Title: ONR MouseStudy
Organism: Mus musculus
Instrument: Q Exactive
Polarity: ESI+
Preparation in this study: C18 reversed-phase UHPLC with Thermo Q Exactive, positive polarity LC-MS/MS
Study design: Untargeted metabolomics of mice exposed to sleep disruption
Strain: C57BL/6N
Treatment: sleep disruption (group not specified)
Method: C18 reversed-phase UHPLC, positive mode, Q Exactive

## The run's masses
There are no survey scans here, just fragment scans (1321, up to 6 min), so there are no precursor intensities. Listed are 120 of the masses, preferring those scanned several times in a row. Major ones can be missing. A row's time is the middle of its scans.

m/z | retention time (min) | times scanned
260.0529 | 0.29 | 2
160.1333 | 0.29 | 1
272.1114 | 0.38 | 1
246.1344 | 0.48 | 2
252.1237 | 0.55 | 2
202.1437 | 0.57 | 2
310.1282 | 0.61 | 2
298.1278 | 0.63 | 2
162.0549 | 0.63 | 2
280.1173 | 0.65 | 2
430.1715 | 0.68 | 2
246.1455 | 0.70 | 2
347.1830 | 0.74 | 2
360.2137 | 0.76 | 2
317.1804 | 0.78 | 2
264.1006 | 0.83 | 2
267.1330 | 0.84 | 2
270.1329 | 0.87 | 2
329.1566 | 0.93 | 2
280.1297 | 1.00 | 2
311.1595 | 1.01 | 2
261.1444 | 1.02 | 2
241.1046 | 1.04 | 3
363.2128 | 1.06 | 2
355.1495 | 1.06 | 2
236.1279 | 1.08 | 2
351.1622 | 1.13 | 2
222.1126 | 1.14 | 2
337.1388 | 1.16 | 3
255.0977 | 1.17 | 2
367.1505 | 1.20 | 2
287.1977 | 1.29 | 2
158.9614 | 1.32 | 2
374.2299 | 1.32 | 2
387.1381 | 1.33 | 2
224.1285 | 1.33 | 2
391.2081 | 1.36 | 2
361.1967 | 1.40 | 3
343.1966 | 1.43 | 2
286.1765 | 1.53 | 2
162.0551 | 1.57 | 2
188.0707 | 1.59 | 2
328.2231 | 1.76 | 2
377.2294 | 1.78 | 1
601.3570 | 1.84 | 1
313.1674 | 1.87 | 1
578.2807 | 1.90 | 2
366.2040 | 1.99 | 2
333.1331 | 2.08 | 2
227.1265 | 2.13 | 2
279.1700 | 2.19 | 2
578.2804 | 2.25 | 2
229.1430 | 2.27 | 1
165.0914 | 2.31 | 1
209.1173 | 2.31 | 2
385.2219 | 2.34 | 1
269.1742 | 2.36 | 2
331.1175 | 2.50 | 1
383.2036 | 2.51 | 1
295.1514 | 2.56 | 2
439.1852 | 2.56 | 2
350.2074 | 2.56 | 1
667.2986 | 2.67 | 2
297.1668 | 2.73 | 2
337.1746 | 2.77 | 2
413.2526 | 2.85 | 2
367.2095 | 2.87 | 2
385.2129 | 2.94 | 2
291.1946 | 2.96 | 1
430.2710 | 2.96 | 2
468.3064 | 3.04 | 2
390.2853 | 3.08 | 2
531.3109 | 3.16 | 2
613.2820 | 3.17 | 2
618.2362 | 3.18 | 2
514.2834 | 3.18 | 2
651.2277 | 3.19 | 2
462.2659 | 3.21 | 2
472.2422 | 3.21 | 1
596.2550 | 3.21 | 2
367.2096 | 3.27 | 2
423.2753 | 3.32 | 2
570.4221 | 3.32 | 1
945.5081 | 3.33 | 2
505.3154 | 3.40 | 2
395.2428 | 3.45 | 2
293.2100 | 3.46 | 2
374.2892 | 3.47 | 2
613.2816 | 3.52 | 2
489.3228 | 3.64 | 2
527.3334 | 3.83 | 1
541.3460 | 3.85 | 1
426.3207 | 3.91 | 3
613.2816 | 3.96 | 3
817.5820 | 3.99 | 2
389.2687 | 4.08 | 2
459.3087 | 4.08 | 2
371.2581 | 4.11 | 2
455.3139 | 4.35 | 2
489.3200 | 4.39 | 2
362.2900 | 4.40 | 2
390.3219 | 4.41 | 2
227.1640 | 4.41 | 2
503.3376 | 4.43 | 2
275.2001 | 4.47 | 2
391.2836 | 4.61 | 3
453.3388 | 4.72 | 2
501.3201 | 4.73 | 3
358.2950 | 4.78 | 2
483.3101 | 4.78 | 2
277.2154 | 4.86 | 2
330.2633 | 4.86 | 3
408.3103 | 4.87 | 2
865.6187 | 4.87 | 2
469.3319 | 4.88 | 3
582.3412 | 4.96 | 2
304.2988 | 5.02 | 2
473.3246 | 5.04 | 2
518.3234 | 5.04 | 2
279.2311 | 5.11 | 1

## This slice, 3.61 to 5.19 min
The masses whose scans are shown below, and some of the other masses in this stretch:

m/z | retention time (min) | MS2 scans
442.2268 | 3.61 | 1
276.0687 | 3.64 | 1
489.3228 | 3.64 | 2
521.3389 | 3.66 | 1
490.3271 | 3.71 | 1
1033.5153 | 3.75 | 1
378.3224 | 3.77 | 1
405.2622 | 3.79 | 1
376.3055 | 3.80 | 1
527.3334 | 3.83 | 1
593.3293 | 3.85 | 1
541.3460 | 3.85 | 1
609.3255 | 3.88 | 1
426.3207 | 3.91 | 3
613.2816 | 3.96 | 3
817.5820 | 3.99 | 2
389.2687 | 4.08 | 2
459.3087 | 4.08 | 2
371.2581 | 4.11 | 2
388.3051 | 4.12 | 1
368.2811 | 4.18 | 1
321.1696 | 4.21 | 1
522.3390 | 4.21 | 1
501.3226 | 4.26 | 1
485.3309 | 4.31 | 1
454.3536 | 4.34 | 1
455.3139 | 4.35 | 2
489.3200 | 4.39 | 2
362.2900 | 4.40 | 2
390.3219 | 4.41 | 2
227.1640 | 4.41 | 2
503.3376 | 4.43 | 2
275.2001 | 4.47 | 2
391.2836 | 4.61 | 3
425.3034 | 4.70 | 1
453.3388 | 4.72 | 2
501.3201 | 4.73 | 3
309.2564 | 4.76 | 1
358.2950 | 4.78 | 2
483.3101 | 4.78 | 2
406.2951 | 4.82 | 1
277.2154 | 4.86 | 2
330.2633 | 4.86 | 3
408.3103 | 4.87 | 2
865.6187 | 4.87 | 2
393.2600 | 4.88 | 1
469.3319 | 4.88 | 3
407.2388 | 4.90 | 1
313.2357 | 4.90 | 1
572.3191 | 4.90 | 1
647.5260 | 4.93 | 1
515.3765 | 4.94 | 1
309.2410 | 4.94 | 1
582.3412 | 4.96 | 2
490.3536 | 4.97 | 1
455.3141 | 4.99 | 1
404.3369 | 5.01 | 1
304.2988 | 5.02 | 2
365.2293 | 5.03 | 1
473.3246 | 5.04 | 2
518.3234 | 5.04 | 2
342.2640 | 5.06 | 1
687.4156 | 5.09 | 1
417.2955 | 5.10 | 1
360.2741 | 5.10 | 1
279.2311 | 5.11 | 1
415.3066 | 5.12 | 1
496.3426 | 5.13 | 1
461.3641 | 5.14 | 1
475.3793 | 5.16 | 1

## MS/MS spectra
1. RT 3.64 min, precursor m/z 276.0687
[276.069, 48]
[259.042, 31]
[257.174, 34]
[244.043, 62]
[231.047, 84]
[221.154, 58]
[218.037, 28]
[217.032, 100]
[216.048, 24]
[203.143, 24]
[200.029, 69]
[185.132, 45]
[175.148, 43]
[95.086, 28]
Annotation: Best ion formula, uncertain: C14H14NO3S+. A better scan would help confirm this. Estimated probability 0.88.
Annotated peaks: 200.029: C12H8OS+•; 216.048: C12H10NOS+ (loss of C2H4O2); 217.032: C12H9O2S+ (loss of C2H5NO); 231.047: C13H11O2S+ (loss of CH3NO); 244.043: C13H10NO2S+ (loss of CH4O); 259.042: C14H11O3S+ (loss of NH3); 276.069: C14H14NO3S+ (precursor)

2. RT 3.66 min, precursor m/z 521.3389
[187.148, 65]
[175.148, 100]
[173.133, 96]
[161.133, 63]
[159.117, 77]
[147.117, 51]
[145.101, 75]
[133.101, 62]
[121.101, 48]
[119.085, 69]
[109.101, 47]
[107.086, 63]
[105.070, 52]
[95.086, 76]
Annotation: By mass alone: 173.133 C13H17+, 161.133 C12H17+, 159.117 C12H15+, 147.117 C11H15+, 145.101 C11H13+, 119.085 C9H11+, 109.101 C8H13+, 107.086 C8H11+, 105.070 C8H9+, 95.086 C7H11+. Tentative formulas, best first: C29H49N2O4S+ 0.13.

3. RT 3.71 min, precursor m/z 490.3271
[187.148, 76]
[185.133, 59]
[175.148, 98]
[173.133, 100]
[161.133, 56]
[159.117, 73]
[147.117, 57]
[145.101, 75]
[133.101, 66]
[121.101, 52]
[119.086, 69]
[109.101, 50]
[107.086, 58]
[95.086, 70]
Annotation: Best ion formula, uncertain: C29H45O6+. The selected precursor is its M+1 isotope peak. Estimated probability 0.66.

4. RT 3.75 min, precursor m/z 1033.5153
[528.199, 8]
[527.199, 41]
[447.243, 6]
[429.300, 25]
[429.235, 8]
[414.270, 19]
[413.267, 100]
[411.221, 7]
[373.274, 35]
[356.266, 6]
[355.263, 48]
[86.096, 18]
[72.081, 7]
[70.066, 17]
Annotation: By mass alone: 86.096 C5H12N+, 72.081 C4H10N+, 70.066 C4H8N+. Possible markers: 86.096 (leucine or isoleucine immonium), 70.066 (proline immonium).

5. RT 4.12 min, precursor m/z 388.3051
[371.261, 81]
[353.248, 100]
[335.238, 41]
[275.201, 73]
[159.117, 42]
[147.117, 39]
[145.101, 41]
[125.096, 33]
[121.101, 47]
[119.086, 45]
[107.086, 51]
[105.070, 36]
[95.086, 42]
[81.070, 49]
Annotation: Ion formula C21H42NO5+; adduct and structure open. Estimated probability 0.95. Class: Fatty Acyls. A better scan would help confirm this.
Annotated peaks: 81.070: C6H9+; 95.086: C7H11+; 105.070: C8H9+; 107.086: C8H11+; 119.086: C9H11+; 125.096: C8H13O+; 145.101: C11H13+; 147.117: C11H15+; 159.117: C12H15+; 275.201: C18H27O2+

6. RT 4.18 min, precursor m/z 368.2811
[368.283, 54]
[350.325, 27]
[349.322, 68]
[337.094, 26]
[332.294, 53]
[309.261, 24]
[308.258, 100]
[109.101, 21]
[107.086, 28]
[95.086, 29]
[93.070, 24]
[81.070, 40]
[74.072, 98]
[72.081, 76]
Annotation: By mass alone: 109.101 C8H13+, 107.086 C8H11+, 95.086 C7H11+, 93.070 C7H9+, 81.070 C6H9+, 74.072 C2H8N3+, 72.081 C4H10N+. Tentative formulas, best first: C21H38NO4+ 0.20.

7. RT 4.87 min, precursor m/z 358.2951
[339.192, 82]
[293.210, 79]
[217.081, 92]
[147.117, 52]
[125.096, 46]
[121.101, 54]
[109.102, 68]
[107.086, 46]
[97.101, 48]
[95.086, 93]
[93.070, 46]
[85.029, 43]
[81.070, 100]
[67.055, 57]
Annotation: Ion formula C20H40NO4+; adduct and structure open. Estimated probability 0.93. Class: Fatty Acyls. A better scan would help confirm this.
Annotated peaks: 67.055: C5H7+; 81.070: C6H9+; 85.029: C4H5O2+; 93.070: C7H9+; 95.086: C7H11+; 97.101: C7H13+; 107.086: C8H11+; 109.102: C8H13+; 125.096: C8H13O+; 147.117: C11H15+

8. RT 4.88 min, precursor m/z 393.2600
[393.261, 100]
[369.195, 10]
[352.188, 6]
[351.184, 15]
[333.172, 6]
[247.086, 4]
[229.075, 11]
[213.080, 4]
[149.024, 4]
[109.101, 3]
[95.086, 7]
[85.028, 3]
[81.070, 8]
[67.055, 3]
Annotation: Best ion formula, uncertain: C21H38NaO5+. A better scan would help confirm this.

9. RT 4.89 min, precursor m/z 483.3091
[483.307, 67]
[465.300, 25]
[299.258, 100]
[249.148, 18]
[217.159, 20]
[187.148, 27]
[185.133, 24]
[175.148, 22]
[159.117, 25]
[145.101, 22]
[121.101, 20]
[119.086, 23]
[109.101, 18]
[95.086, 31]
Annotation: Best ion formula, uncertain: C30H43O5+. Another ion of the same compound would help confirm this. Estimated probability 0.77.
Annotated peaks: 95.086: C7H11+; 109.101: C8H13+; 119.086: C9H11+; 145.101: C11H13+; 159.117: C12H15+; 175.148: C13H19+; 185.133: C14H17+; 187.148: C14H19+; 217.159: C15H21O+; 249.148: C15H21O3+; 299.258: C18H35O3+; 465.300: C30H41O4+ (loss of H2O); 483.307: C30H43O5+ (precursor)

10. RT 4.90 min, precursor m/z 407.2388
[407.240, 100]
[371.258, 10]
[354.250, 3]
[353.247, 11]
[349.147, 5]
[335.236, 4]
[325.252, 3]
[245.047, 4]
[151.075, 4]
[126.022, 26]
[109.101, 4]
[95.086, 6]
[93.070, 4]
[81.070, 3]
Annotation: Ion formula C21H36NaO6+; adduct and structure open. A better scan would help confirm this.

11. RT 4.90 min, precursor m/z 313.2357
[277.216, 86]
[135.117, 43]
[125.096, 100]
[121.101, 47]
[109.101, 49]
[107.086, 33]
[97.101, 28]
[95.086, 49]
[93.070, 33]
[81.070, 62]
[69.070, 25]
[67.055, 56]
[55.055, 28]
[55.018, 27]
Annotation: A weak lead: FA 18:2;O2, C18H32O4, [M+H]+. Estimated probability 0.85.
Annotated peaks: 55.018: C3H3O+; 55.055: C4H7+; 67.055: C5H7+; 69.070: C5H9+; 81.070: C6H9+; 93.070: C7H9+; 95.086: C7H11+; 97.101: C7H13+; 107.086: C8H11+; 109.101: C8H13+; 125.096: C8H13O+; 135.117: C10H15+; 277.216: C18H29O2+ (loss of 2 H2O)

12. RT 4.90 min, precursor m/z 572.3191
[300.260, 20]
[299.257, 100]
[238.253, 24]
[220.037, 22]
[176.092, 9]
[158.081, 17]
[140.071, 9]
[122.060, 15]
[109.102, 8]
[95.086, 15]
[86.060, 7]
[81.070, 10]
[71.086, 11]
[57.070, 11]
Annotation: By mass alone: 109.102 C8H13+, 95.086 C7H11+, 86.060 C4H8NO+, 81.070 C6H9+, 71.086 C5H11+, 57.070 C4H9+. Tentative formulas, best first: C32H46NO8+ 0.13.

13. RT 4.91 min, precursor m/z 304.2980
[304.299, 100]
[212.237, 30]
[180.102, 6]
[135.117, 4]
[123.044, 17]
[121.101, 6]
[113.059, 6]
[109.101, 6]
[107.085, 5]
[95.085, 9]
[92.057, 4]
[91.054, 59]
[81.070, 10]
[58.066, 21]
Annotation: [M]+ of C21H38N; probably Benzododecinium, CCCCCCCCCCCC[N+](C)(C)Cc1ccccc1 or a near isomer. A better scan would help confirm this. Estimated probability 0.78.
Annotated peaks: 58.066: C3H8N+; 81.070: C6H9+; 91.054: C7H7+; 95.085: C7H11+; 107.085: C8H11+; 109.101: C8H13+; 135.117: C10H15+; 212.237: C14H30N+ (loss of C7H8); 304.299: C21H38N+ (precursor)

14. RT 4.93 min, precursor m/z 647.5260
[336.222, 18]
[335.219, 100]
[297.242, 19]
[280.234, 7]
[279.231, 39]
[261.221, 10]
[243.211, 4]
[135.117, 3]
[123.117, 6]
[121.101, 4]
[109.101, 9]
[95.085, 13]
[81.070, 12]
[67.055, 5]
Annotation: Best ion formula, uncertain: C40H71O6+.

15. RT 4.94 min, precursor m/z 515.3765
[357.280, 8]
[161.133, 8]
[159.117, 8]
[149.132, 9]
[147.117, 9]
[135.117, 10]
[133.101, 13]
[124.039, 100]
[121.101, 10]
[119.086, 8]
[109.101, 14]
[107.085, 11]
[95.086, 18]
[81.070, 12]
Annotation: Ion formula C32H51O5+; adduct and structure open. Much of the strong signal is not assigned to this ion.

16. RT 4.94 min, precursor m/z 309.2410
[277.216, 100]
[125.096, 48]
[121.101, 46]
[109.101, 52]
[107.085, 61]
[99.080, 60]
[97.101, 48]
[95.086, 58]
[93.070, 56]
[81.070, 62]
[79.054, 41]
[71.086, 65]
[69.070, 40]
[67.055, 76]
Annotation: A weak lead: FA 18:3;O methyl ester, C19H32O3, [M+H]+. Estimated probability 0.62.
Annotated peaks: 67.055: C5H7+; 69.070: C5H9+; 71.086: C5H11+; 79.054: C6H7+; 81.070: C6H9+; 93.070: C7H9+; 95.086: C7H11+; 97.101: C7H13+; 99.080: C6H11O+; 107.085: C8H11+; 109.101: C8H13+; 125.096: C8H13O+; 277.216: C18H29O2+ (loss of CH4O)

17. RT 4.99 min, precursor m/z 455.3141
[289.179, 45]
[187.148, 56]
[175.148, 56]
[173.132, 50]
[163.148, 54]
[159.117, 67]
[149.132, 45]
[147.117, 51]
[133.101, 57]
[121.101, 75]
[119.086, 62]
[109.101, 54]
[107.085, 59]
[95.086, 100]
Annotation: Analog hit: terpestacin | CC1=CCC2(C)C(=O)C(O)=C(C(C)CO)C2CC=C(C)C(O)CCC(C)=CCC1 | [M+H-H2O]+ | delta +70.0419 | +C4H6O. Ion formula C29H43O4+. The formula is firmer than the structure.
Annotated peaks: 95.086: C7H11+; 107.085: C8H11+; 109.101: C8H13+; 119.086: C9H11+; 147.117: C11H15+; 149.132: C11H17+; 159.117: C12H15+; 163.148: C12H19+; 173.132: C13H17+; 187.148: C14H19+

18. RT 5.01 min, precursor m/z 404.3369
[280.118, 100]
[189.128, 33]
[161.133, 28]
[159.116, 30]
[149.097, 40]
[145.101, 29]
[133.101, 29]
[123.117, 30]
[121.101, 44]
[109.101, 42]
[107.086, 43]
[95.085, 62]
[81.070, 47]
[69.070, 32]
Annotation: By mass alone: 161.133 C12H17+, 159.116 C12H15+, 149.097 C10H13O+, 145.101 C11H13+, 123.117 C9H15+, 109.101 C8H13+, 107.086 C8H11+, 95.085 C7H11+, 81.070 C6H9+, 69.070 C5H9+.

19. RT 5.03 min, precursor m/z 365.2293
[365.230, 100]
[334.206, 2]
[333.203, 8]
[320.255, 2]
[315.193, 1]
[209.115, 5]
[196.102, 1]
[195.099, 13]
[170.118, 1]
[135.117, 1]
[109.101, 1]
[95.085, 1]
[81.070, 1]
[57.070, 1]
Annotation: C19H34NaO5+; most likely C19H34O5 as [M+Na]+. No structure assigned. Estimated probability 0.99.
Annotated peaks: 57.070: C4H9+; 81.070: C6H9+; 95.085: C7H11+; 109.101: C8H13+; 135.117: C10H15+; 195.099: C9H16NaO3+; 209.115: C10H18NaO3+; 333.203: C18H30NaO4+ (loss of CH4O); 365.230: C19H34NaO5+ (precursor)

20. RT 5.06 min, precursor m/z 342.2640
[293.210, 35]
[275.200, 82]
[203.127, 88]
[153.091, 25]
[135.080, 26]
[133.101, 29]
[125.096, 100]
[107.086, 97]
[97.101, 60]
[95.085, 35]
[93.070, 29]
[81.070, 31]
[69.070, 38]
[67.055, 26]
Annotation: C19H36NO4+; most likely C19H32O4 as [M+NH4]+. No structure assigned. Estimated probability 0.96.
Annotated peaks: 67.055: C5H7+; 69.070: C5H9+; 81.070: C6H9+; 93.070: C7H9+; 95.085: C7H11+; 97.101: C7H13+; 107.086: C8H11+; 125.096: C8H13O+; 135.080: C9H11O+; 153.091: C9H13O2+; 203.127: C10H19O4+; 275.200: C18H27O2+; 293.210: C18H29O3+

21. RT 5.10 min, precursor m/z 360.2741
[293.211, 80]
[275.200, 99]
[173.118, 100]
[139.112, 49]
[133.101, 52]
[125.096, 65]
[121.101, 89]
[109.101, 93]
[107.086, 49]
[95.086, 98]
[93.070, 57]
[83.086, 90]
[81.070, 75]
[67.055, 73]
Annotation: Elutes with scan 19, and the two masses fit one molecule, C19H34O5, as [M+Na]+ there and [M+NH4]+ here. A weak lead: FA 18:2;O3 methyl ester, C19H34O5, [M+NH4]+. Estimated probability 0.52.
Annotated peaks: 67.055: C5H7+; 81.070: C6H9+; 83.086: C6H11+; 93.070: C7H9+; 95.086: C7H11+; 107.086: C8H11+; 109.101: C8H13+; 125.096: C8H13O+; 139.112: C9H15O+; 173.118: C9H17O3+; 275.200: C18H27O2+; 293.211: C18H29O3+

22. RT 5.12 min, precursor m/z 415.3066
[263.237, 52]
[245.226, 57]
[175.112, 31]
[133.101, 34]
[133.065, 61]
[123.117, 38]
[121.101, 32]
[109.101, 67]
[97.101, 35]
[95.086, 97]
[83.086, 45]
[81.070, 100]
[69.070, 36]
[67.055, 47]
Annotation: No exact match. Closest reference: Nephromopsic acid, CCCCCCCCCCCCCC1OC(=O)C(C)C1C(=O)O ([M+CH3OH+H]+ 359.2792), shifted by +56.0262 (+C3H4O). Likely C22H38O5, observed as [M+CH3OH+H]+. The link is tentative.
Annotated peaks: 67.055: C5H7+; 69.070: C5H9+; 81.070: C6H9+; 83.086: C6H11+; 95.086: C7H11+; 97.101: C7H13+; 109.101: C8H13+; 123.117: C9H15+; 175.112: C12H15O+; 263.237: C18H31O+

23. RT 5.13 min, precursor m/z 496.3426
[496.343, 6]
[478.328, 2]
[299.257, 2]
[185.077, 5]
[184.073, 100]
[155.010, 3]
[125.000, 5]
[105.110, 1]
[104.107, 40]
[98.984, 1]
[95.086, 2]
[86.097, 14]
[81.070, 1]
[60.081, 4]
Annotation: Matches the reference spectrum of LPC 16:0: C24H50NO7P, ion [M+H]+.
Annotated peaks: 60.081: C3H10N+; 86.097: C5H12N+; 104.107: C5H14NO+; 125.000: C2H6O4P+; 184.073: C5H15NO4P+; 478.328: C24H49NO6P+ (loss of H2O); 496.343: C24H51NO7P+ (precursor)

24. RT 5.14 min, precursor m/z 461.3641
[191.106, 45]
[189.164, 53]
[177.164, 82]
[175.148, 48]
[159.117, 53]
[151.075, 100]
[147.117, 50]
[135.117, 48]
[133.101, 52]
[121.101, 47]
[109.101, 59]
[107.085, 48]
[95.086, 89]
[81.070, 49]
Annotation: C29H49O4+; most likely C29H48O4 as [M+H]+. No structure assigned. Estimated probability 0.77.
Annotated peaks: 81.070: C6H9+; 95.086: C7H11+; 107.085: C8H11+; 109.101: C8H13+; 135.117: C10H15+; 147.117: C11H15+; 151.075: C9H11O2+; 159.117: C12H15+; 175.148: C13H19+; 177.164: C13H21+; 189.164: C14H21+; 191.106: C12H15O2+

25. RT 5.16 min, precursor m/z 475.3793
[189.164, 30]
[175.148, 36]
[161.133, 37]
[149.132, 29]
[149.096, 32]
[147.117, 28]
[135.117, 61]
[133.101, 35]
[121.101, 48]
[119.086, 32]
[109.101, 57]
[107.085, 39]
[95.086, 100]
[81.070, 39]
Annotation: Ion formula C30H51O4+; adduct and structure open. Estimated probability 1.00.
Annotated peaks: 81.070: C6H9+; 95.086: C7H11+; 107.085: C8H11+; 109.101: C8H13+; 119.086: C9H11+; 135.117: C10H15+; 147.117: C11H15+; 149.096: C10H13O+; 149.132: C11H17+; 161.133: C12H17+; 175.148: C13H19+; 189.164: C14H21+

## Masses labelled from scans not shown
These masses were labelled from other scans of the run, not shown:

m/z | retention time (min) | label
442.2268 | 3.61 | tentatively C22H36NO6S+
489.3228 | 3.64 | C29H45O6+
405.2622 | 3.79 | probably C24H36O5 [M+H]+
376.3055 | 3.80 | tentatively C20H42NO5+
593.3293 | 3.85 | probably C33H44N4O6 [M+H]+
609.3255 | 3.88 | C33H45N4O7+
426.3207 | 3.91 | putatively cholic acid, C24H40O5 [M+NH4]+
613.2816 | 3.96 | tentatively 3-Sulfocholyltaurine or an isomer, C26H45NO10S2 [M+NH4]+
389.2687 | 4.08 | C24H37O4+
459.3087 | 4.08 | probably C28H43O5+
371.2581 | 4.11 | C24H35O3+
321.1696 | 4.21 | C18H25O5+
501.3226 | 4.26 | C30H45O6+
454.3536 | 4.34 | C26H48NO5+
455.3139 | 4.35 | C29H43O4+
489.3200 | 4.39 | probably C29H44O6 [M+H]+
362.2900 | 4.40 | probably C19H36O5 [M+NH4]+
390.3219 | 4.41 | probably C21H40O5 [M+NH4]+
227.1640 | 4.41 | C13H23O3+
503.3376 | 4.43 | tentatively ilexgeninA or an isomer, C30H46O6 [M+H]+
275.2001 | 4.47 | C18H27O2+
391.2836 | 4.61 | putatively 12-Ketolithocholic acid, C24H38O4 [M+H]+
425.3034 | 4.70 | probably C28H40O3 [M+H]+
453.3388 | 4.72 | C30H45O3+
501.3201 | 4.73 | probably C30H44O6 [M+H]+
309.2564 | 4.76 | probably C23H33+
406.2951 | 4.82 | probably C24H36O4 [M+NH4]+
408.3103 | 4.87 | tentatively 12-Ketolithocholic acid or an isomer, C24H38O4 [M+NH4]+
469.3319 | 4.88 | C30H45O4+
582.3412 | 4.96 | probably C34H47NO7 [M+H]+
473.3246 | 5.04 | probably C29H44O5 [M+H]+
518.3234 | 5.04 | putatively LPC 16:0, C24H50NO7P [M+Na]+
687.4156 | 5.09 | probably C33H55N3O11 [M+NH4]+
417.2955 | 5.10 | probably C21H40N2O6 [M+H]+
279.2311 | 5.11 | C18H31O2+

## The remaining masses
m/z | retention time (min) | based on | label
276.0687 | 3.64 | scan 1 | tentatively C14H14NO3S+
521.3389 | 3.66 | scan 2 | unknown
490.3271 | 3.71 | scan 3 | perhaps an isotope peak of C29H45O6+
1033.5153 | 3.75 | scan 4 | unknown
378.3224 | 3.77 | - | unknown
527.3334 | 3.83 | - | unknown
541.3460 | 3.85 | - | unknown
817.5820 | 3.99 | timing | probably [2M+H]+ of the molecule that gives 426.3207 (putatively cholic acid)
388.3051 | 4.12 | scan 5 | probably C21H42NO5+
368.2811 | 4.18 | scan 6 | unknown
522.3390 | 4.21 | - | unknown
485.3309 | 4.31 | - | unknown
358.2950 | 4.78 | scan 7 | probably C20H40NO4+
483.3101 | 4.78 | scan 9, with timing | probably [M+H-H2O]+ of the molecule that gives 501.3201 (C30H44O6)
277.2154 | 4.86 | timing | probably [M+H-2H2O]+ of the molecule that gives 313.2357 (tentatively FA 18:2;O2)
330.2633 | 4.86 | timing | probably [M+NH4]+ of the molecule that gives 313.2357 (tentatively FA 18:2;O2)
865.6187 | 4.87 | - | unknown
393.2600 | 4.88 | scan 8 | tentatively C21H38NaO5+
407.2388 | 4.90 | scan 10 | probably C21H36NaO6+
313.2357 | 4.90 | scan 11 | tentatively FA 18:2;O2, C18H32O4 [M+H]+
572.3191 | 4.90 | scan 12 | unknown
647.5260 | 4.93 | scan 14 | tentatively C40H71O6+
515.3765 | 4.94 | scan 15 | probably C32H51O5+ (the spectrum may be mixed)
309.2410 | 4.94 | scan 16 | tentatively FA 18:3;O methyl ester, C19H32O3 [M+H]+
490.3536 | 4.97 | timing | probably [M+NH4]+ of the molecule that gives 473.3246 (C29H44O5)
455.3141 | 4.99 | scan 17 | C29H43O4+
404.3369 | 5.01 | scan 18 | unknown
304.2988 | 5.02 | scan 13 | likely Benzododecinium or an isomer, C21H38N [M]+, usually a lab contaminant
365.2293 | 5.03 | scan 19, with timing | probably [M+Na]+ of the molecule that gives 360.2741 (tentatively FA 18:2;O3 methyl ester)
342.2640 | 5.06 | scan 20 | probably C19H32O4 [M+NH4]+
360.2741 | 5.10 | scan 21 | tentatively FA 18:2;O3 methyl ester, C19H34O5 [M+NH4]+
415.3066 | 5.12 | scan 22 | probably C22H38O5 [M+CH3OH+H]+
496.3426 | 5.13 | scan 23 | putatively LPC 16:0, C24H50NO7P [M+H]+
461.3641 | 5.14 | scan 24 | probably C29H48O4 [M+H]+
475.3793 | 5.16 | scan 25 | C30H51O4+

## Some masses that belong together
- At 3.91 min, 2 masses probably come from one molecule, putatively cholic acid (C24H40O5): 426.3207 [M+NH4]+ and 817.5820 [2M+H]+.
- At 4.73 min, 2 masses probably come from one molecule, C30H44O6: 501.3201 [M+H]+ and 483.3101 [M+H-H2O]+.
- At 4.90 min, 3 masses probably come from one molecule, tentatively FA 18:2;O2 (C18H32O4): 313.2357 [M+H]+, 330.2633 [M+NH4]+ and 277.2154 [M+H-2H2O]+.
- At 5.04 min, 2 masses probably come from one molecule, C29H44O5: 473.3246 [M+H]+ and 490.3536 [M+NH4]+.
- At 5.10 min, 2 masses probably come from one molecule, tentatively FA 18:2;O3 methyl ester (C19H34O5): 360.2741 [M+NH4]+ and 365.2293 [M+Na]+.